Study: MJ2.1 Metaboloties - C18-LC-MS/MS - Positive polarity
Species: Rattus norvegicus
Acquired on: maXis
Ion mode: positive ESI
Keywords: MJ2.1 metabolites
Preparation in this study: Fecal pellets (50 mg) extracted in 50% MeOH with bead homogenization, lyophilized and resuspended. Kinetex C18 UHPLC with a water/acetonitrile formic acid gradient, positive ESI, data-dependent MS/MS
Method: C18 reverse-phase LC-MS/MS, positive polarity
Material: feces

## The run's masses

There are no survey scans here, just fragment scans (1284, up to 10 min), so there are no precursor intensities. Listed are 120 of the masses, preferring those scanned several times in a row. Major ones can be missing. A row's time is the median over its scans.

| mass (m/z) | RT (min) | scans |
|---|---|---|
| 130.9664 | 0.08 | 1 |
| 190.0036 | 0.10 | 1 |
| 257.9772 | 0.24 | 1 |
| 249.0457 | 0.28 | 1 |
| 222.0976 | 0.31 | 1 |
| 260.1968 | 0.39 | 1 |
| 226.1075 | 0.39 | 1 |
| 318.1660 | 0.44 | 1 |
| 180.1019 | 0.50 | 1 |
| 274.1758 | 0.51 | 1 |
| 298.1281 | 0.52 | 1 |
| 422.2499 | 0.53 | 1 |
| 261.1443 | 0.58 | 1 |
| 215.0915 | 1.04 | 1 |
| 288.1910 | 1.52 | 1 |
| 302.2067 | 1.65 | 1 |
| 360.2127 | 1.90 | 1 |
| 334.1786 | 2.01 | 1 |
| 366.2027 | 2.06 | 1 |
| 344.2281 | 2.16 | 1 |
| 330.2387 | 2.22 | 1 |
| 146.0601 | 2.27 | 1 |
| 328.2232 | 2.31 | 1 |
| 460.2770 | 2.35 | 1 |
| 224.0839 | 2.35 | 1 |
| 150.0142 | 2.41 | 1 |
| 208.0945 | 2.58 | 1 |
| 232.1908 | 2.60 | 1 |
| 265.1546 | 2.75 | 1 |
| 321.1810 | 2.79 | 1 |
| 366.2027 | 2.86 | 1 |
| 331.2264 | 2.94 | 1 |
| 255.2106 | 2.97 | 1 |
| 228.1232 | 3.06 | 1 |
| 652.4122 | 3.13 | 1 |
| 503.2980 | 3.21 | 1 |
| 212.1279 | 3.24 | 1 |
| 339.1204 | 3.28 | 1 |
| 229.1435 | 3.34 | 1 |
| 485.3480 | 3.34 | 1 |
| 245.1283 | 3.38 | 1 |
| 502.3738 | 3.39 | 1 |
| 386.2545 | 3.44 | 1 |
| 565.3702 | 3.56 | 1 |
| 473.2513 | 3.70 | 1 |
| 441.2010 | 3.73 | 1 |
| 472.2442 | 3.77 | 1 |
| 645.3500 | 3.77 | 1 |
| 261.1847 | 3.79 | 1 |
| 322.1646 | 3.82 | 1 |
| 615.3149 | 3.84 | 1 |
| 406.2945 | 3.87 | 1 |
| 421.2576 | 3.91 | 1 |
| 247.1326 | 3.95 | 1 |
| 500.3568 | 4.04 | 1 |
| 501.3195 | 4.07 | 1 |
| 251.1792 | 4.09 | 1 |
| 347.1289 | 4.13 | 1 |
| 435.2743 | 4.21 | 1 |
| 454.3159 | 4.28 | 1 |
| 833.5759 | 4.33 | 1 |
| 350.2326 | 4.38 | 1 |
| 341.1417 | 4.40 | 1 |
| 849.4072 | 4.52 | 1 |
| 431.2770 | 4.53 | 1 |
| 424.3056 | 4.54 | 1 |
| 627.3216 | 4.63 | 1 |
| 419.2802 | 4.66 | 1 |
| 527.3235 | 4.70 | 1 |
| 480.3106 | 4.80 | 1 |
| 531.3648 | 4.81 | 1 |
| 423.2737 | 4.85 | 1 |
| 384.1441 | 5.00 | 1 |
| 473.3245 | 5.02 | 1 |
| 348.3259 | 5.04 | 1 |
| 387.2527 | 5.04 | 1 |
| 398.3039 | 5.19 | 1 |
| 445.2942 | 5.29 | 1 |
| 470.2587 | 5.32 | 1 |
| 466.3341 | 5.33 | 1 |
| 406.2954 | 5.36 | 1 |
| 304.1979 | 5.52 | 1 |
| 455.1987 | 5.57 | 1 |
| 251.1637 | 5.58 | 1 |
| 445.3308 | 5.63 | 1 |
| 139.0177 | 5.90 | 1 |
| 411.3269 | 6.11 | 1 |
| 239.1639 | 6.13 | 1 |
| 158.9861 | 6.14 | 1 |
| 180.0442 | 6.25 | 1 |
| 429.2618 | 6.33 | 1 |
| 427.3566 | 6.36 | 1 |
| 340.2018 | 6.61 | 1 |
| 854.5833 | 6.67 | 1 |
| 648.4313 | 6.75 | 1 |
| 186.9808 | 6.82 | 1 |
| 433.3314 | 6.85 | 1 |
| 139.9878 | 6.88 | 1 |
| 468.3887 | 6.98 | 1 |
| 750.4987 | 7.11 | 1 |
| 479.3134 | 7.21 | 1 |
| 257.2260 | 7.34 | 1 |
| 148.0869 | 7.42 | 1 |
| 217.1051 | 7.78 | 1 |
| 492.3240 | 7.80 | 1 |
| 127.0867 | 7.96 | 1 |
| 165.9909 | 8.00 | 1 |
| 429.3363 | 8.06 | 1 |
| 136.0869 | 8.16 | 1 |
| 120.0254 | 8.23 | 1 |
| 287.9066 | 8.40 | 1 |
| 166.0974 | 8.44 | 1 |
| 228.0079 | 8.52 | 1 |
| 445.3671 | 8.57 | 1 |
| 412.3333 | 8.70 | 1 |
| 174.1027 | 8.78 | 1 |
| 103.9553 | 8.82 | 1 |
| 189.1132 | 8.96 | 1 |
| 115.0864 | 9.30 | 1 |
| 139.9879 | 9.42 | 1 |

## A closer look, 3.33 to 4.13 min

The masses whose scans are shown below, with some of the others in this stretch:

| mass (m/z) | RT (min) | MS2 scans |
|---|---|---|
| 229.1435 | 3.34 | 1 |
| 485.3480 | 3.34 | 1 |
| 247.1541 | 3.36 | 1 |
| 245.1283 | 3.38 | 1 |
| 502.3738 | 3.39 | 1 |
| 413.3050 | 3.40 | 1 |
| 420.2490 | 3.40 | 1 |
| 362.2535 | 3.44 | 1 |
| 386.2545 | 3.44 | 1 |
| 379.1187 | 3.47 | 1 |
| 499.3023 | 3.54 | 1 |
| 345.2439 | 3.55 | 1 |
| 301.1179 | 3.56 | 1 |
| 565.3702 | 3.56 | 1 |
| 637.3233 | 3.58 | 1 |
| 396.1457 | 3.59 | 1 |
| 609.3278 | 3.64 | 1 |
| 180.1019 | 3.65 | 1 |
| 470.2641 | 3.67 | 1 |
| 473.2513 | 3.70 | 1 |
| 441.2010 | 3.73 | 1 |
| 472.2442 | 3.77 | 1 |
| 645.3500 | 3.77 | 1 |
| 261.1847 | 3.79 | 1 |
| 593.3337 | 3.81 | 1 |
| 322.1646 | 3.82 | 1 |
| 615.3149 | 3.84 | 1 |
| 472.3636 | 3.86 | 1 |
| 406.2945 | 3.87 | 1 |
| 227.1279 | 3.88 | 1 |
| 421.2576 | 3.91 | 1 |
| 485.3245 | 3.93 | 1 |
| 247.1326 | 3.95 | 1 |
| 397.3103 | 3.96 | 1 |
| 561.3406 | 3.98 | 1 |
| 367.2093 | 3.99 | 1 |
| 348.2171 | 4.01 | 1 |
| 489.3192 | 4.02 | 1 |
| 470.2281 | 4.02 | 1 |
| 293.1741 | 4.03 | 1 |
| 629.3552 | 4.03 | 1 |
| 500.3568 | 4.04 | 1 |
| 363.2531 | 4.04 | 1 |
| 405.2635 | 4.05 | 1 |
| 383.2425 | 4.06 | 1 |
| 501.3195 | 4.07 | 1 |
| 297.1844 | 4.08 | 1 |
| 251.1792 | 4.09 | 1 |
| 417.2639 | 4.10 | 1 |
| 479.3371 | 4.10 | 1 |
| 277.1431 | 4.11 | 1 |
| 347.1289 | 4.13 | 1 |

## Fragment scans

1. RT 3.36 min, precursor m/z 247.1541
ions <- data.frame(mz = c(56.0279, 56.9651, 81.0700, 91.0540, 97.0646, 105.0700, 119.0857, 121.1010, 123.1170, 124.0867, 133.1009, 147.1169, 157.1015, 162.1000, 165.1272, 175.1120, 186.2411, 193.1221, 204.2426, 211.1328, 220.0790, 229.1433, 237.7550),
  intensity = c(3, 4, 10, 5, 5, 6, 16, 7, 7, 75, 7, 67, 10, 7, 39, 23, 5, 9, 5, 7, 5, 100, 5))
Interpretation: Fragment formulas: 229.1433 C12H21O4+, 147.1169 C11H15+. Likely formula C12H22O5 ([M+H]+, ion C12H23O5+).

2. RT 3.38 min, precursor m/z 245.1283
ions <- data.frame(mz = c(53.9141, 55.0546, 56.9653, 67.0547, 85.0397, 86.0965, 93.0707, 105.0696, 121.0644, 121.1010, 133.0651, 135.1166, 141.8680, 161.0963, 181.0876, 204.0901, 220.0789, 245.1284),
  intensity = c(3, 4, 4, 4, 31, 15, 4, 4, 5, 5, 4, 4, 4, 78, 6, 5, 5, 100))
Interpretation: Assigned product ions: 161.0963 C11H13O+, 86.0965 C5H12N+, 85.0397 C3H5N2O+. Ion formula C14H17N2O2+; adduct and structure open.

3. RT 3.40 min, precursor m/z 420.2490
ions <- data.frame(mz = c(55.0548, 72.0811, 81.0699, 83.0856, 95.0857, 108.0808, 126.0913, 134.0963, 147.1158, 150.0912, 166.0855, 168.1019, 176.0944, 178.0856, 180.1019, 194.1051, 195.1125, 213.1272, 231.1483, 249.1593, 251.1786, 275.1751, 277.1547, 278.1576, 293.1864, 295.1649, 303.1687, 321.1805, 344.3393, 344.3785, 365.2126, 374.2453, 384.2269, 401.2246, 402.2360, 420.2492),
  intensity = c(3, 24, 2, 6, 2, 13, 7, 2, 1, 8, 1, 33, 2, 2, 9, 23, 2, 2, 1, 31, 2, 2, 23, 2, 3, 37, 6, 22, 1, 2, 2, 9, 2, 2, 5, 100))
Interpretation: Peaks explained: 321.1805 C17H25N2O4+, 295.1649 C15H23N2O4+, 277.1547 C15H21N2O3+, 249.1593 C14H21N2O2+, 168.1019 C9H14NO2+, 72.0811 C4H10N+. Ion formula C22H34N3O5+; adduct and structure open.

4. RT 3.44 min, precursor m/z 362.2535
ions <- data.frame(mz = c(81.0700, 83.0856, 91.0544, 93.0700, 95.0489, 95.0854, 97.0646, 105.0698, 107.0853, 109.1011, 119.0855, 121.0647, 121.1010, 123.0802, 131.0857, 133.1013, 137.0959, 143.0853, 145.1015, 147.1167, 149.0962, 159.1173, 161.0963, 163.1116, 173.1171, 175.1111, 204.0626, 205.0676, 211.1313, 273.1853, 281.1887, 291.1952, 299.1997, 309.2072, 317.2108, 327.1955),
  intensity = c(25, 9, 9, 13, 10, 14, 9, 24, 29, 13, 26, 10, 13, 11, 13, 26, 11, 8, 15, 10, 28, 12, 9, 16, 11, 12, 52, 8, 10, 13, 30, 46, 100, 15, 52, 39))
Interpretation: Likely formula C18H32O6 ([M+NH4]+, ion C18H36NO6+). This scan alone may not settle the call.
Ranked candidates for C18H32O6 [M+NH4]+:
- 11% delta14-10-PhytoF, CCC(O)C=CC1OC(C(O)CCCCCCCC(=O)O)CC1O
- 6% delta14-9-PhytoF, CCC(O)C=CC(O)C1CC(O)C(CCCCCCCC(=O)O)O1
- 5% FA 18:2+4O, CCC(O)C1CC(O)C(C=CC(O)CCCCCCCC(=O)O)O1
- 4% delta10-13-PhytoF, CCC1OC(C(O)C=CC(O)CCCCCCCC(=O)O)CC1O
- 74% none of these

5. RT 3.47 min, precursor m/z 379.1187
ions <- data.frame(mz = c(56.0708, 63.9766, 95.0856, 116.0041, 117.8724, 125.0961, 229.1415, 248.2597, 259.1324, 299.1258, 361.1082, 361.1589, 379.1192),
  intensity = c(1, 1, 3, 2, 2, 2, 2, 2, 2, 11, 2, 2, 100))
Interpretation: Likely formula C17H24O6S ([M+Na]+, ion C17H24NaO6S+). Another ion of the same compound would help confirm this.

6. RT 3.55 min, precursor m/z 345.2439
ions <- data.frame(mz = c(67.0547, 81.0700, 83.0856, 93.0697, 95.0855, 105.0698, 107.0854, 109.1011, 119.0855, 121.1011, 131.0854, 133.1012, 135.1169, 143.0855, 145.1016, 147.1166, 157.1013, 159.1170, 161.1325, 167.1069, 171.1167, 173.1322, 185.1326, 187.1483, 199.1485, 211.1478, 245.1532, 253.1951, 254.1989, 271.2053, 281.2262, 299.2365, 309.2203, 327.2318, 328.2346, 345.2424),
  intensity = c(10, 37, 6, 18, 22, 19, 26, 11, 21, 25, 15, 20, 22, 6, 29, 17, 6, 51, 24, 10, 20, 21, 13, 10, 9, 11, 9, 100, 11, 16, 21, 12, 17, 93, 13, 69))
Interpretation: Assigned ions: 327.2318 C22H31O2+, 159.1170 C12H15+, 145.1016 C11H13+, 121.1011 C9H13+, 107.0854 C8H11+, 81.0700 C6H9+. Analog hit: Deoxycholic acid | CC(CCC(=O)O)C1CCC2C3CCC4CC(O)CCC4(C)C3CC(O)C12C | [M+H-H2O]+ | delta -30.0470 | -C2H6. That gives C22H33O3+. The formula is firmer than the structure.

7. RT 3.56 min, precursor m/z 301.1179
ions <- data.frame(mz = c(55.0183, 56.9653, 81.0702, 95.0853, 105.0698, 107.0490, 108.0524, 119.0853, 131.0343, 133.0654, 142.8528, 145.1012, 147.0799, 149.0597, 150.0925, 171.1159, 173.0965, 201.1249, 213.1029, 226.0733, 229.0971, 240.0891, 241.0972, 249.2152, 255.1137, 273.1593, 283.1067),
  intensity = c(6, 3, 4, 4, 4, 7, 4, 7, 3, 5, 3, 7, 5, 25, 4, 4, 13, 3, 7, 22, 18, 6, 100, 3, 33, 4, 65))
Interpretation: Fragments: 283.1067 C16H15N2O3+, 241.0972 C14H13N2O2+. Likely formula C16H16N2O4 ([M+H]+, ion C16H17N2O4+).
Ranked candidates for C16H16N2O4 [M+H]+:
- 15% C=CC1=C(C)C(=CC2=NC(=O)C(CCC(=O)O)=C2C)NC1=O
- 85% none of these

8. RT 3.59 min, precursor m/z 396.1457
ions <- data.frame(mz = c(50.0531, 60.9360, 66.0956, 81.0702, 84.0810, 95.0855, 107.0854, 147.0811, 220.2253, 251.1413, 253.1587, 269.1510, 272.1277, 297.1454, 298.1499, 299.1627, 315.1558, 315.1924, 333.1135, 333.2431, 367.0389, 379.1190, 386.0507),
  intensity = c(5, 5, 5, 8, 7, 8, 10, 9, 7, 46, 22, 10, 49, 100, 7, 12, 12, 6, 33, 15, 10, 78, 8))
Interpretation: Precursor loses NH3 to 379.1190. Low-mass fragments fit 107.0854 C8H11+, 95.0855 C7H11+, 84.0810 C5H10N+, 81.0702 C6H9+. No formula scored well. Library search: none.

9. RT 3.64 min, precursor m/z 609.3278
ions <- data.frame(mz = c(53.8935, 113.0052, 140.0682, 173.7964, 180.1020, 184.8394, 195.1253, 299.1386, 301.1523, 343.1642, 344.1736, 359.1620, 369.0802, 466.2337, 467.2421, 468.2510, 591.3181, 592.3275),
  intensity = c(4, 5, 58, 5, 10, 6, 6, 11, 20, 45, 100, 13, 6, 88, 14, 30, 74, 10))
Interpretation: Fragments: 591.3181 C33H43N4O6+, 467.2421 C28H35O6+, 466.2337 C26H32N3O5+, 343.1642 C19H23N2O4+. Likely formula C33H44N4O7 ([M+H]+, ion C33H45N4O7+). Likely class: Tetrapyrroles and derivatives.

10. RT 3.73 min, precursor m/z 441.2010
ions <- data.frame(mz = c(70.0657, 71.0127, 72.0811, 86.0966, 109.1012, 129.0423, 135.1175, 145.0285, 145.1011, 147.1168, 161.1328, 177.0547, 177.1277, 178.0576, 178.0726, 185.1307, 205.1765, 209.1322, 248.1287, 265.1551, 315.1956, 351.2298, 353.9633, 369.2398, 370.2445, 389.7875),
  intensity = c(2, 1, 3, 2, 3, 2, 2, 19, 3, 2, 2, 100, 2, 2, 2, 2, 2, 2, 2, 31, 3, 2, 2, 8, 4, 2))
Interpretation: Fragment formulas: 265.1551 C14H21N2O3+, 177.0547 C10H9O3+, 145.0285 C9H5O2+. C24H28N2O6, seen as [M+H]+; assigned to Diferuloyl putrescine, COc1cc(C=CC(=O)NCCCCNC(=O)C=Cc2ccc(O)c(OC)c2)ccc1O. Likely class: Cinnamic acids and derivatives.
Ranked candidates for C24H28N2O6 [M+H]+:
- 93% Diferuloyl putrescine, COc1cc(C=CC(=O)NCCCCNC(=O)C=Cc2ccc(O)c(OC)c2)ccc1O
- 7% none of these

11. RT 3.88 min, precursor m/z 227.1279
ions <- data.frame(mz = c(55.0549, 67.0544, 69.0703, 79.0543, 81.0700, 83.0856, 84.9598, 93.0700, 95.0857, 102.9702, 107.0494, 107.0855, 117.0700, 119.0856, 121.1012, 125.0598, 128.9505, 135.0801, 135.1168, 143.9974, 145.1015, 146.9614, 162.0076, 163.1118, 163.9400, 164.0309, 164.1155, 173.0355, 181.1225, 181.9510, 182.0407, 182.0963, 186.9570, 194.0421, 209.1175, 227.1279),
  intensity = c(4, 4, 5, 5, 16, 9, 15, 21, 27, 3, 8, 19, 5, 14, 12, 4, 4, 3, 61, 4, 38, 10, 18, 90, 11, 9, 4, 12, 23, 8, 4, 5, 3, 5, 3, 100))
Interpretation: Assigned ions: 163.1118 C11H15O+, 145.1015 C11H13+, 135.1168 C10H15+, 95.0857 C7H11+. Likely formula C12H18O4 ([M+H]+, ion C12H19O4+).

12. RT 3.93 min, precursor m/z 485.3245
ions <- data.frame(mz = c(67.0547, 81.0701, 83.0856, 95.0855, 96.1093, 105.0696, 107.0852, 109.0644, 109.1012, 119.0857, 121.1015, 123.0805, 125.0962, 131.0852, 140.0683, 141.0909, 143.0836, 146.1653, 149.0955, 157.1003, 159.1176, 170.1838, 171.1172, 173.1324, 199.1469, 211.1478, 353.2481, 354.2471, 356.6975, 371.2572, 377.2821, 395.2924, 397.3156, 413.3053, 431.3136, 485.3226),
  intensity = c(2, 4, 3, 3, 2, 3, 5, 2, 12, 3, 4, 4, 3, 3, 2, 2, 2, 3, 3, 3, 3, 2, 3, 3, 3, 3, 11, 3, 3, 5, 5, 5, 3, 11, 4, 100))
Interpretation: Ion formula C28H46NaO5+; adduct and structure open. Another ion of the same compound would help confirm this.

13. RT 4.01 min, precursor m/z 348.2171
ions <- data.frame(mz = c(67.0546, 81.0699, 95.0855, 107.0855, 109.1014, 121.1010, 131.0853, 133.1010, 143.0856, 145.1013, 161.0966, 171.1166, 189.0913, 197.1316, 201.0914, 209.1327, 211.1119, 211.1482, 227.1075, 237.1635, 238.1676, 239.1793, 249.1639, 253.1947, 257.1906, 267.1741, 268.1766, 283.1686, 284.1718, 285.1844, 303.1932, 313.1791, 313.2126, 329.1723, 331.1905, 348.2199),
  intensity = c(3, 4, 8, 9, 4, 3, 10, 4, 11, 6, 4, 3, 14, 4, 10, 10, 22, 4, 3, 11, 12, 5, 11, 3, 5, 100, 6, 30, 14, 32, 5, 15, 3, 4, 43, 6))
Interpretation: Peaks explained: 331.1905 C20H27O4+, 313.1791 C20H25O3+, 285.1844 C19H25O2+, 283.1686 C19H23O2+, 267.1741 C19H23O+, 189.0913 C12H13O2+. Likely formula C20H26O4 ([M+NH4]+, ion C20H30NO4+).
Ranked candidates for C20H26O4 [M+NH4]+:
- 11% C=C1C(=O)C23CCC1CC2C12CCCC(C)(COC1=O)C2CC3O
- 5% C=C1C(=O)C23CCC4C5(C)CCCC4(OC5=O)C2(C)CCC1(O)C3
- 3% CC1(C(=O)O)CCCC2(C)C1CCC1(C=O)c3occc3CCC12
- 81% none of these

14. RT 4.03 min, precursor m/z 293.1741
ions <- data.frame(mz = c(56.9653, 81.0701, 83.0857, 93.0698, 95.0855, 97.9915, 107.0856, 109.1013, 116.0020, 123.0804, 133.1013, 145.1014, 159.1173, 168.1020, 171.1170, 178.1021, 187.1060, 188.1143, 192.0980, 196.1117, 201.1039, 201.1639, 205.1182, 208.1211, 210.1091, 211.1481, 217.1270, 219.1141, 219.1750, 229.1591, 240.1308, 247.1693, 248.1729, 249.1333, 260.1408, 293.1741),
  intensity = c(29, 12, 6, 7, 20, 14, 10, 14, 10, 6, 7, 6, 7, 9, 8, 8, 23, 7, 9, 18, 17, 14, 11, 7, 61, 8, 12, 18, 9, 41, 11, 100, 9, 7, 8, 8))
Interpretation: Precursor loses CH2O2 to 247.1693, CH2O2 + H2O to 229.1591. Assigned ions: 247.1693 C16H23O2+, 229.1591 C16H21O+, 201.1639 C15H21+, 109.1013 C8H13+, 95.0855 C7H11+, 81.0701 C6H9+. Likely formula C17H24O4 ([M+H]+, ion C17H25O4+). Some main peaks are unassigned, so the spectrum may be mixed.

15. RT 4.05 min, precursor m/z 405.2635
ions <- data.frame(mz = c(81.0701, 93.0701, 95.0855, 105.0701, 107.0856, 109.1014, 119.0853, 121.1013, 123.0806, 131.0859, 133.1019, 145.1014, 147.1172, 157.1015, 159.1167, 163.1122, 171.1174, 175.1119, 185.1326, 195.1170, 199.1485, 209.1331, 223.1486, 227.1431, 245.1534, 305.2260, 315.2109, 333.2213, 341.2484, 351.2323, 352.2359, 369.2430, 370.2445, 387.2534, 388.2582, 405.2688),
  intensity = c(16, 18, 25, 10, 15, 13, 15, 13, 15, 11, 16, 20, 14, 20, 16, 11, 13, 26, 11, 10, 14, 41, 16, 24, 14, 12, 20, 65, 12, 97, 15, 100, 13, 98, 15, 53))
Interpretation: The precursor loses H2O (water) to 387.2534, H4O2 (two waters) to 369.2430. Tentative: 3a-7,12-diketo-cholanic-acid (C24H36O5, [M+H]+), CC(CCC(=O)O)C1CCC2C3C(=O)CC4CC(O)CCC4(C)C3CC(=O)C12C, or a close isomer. Class: Steroids and steroid derivatives.

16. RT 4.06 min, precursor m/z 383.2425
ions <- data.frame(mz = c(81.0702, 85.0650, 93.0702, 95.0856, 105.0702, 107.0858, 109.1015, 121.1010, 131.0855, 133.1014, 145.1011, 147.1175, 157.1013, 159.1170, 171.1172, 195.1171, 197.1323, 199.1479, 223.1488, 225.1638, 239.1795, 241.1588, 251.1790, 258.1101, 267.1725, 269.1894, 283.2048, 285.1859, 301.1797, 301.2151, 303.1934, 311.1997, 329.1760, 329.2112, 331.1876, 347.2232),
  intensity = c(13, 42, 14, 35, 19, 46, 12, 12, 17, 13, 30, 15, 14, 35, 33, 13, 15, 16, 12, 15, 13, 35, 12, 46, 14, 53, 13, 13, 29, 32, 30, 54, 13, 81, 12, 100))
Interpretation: Fragments: 347.2232 C21H31O4+, 329.2112 C21H29O3+. Likely formula C21H34O6 ([M+H]+, ion C21H35O6+). Likely class: Steroids and steroid derivatives.

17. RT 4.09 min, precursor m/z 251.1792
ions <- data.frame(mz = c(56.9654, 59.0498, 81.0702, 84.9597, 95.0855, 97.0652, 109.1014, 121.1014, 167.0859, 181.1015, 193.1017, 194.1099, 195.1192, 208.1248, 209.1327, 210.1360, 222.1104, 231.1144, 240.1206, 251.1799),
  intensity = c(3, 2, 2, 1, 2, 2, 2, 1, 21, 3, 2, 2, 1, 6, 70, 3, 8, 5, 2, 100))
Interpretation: Assigned product ions: 209.1327 C16H17+, 181.1015 C14H13+, 167.0859 C13H11+. Ion formula C19H23+; adduct and structure open.

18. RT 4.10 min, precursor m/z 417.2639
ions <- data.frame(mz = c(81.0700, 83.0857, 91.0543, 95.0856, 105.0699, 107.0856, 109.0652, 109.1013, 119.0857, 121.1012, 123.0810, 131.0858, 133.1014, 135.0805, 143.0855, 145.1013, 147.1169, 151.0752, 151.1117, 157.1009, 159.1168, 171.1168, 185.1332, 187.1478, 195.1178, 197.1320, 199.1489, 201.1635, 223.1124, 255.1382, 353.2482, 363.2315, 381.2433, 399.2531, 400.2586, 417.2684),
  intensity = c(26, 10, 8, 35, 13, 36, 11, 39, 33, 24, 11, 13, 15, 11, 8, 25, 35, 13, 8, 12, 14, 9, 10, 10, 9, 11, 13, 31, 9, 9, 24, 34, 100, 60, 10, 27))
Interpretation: Fragments: 399.2531 C25H35O4+, 381.2433 C25H33O3+. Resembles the [M+H-H2O]+ spectrum of Gitoxigenin (CC12CCC(O)CC1CCC1C2CCC2(C)C(C3=CC(=O)OC3)C(O)CC12O, m/z 373.2373); the precursor differs by +C2H4O. Ion formula C25H37O5+. The link is tentative.

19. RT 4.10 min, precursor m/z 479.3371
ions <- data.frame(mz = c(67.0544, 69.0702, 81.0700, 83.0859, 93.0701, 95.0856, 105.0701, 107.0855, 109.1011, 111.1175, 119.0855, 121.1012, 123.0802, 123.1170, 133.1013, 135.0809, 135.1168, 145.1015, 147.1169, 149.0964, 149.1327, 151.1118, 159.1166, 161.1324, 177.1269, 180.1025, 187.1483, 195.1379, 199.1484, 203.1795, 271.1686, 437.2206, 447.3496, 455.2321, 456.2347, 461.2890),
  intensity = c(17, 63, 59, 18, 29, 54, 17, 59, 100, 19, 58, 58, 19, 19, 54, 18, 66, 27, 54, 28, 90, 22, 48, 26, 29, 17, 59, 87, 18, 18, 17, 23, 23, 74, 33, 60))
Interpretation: Fragments: 149.1327 C11H17+, 109.1011 C8H13+. Ion formula C28H47O6+; adduct and structure open.

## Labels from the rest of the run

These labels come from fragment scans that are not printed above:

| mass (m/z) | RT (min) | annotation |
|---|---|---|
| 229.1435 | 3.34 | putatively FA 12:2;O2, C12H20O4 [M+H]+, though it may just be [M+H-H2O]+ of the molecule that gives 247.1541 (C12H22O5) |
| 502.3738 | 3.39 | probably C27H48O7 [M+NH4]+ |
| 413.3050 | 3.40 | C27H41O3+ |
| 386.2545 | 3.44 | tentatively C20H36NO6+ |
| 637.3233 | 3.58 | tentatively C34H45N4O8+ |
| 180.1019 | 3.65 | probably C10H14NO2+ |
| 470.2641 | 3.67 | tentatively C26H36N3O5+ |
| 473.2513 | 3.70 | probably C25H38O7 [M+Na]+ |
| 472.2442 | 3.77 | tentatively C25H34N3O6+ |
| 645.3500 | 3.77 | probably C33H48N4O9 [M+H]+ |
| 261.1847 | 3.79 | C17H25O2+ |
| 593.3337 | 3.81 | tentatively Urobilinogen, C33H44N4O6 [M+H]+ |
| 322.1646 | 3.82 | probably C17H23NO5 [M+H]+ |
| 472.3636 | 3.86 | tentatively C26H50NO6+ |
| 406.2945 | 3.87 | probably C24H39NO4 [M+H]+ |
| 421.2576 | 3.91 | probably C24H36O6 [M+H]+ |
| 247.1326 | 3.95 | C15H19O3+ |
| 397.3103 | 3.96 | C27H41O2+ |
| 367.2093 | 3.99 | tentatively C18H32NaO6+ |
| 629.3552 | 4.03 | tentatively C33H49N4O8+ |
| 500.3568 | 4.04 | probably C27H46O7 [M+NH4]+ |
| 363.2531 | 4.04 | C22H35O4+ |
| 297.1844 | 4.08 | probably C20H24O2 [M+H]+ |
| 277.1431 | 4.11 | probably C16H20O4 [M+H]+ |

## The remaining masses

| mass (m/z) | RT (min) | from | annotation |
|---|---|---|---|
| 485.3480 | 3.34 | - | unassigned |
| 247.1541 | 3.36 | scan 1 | probably C12H22O5 [M+H]+ |
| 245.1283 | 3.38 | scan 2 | C14H17N2O2+ |
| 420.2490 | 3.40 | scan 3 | C22H34N3O5+ |
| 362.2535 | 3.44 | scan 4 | probably C18H32O6 [M+NH4]+ |
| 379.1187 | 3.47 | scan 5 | probably C17H24O6S [M+Na]+ |
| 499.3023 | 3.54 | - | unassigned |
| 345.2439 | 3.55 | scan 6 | C22H33O3+ |
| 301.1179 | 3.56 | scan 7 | probably C16H16N2O4 [M+H]+ |
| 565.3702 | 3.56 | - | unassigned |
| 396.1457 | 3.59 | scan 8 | unassigned |
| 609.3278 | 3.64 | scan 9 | probably C33H44N4O7 [M+H]+ |
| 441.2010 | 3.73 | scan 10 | Diferuloyl putrescine, C24H28N2O6 [M+H]+ |
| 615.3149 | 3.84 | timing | probably [M+Na]+ of the molecule that gives 593.3337 (tentatively Urobilinogen) |
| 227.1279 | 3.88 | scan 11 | probably C12H18O4 [M+H]+ |
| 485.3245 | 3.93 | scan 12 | probably C28H46NaO5+ |
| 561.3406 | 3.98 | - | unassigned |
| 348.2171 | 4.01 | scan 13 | probably C20H26O4 [M+NH4]+ |
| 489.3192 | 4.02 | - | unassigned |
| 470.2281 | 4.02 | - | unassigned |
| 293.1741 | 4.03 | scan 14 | probably C17H24O4 [M+H]+ (the spectrum may be mixed) |
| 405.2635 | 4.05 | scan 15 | tentatively 3a-7,12-diketo-cholanic-acid or an isomer, C24H36O5 [M+H]+ |
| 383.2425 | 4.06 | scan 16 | probably C21H34O6 [M+H]+ |
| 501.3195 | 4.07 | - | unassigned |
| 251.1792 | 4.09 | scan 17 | C19H23+ |
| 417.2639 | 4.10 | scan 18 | C25H37O5+ |
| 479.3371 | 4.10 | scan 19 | C28H47O6+ |
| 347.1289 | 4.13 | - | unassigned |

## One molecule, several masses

- At 3.81 min, 2 masses probably come from one molecule, tentatively Urobilinogen (C33H44N4O6): 593.3337 [M+H]+ and 615.3149 [M+Na]+.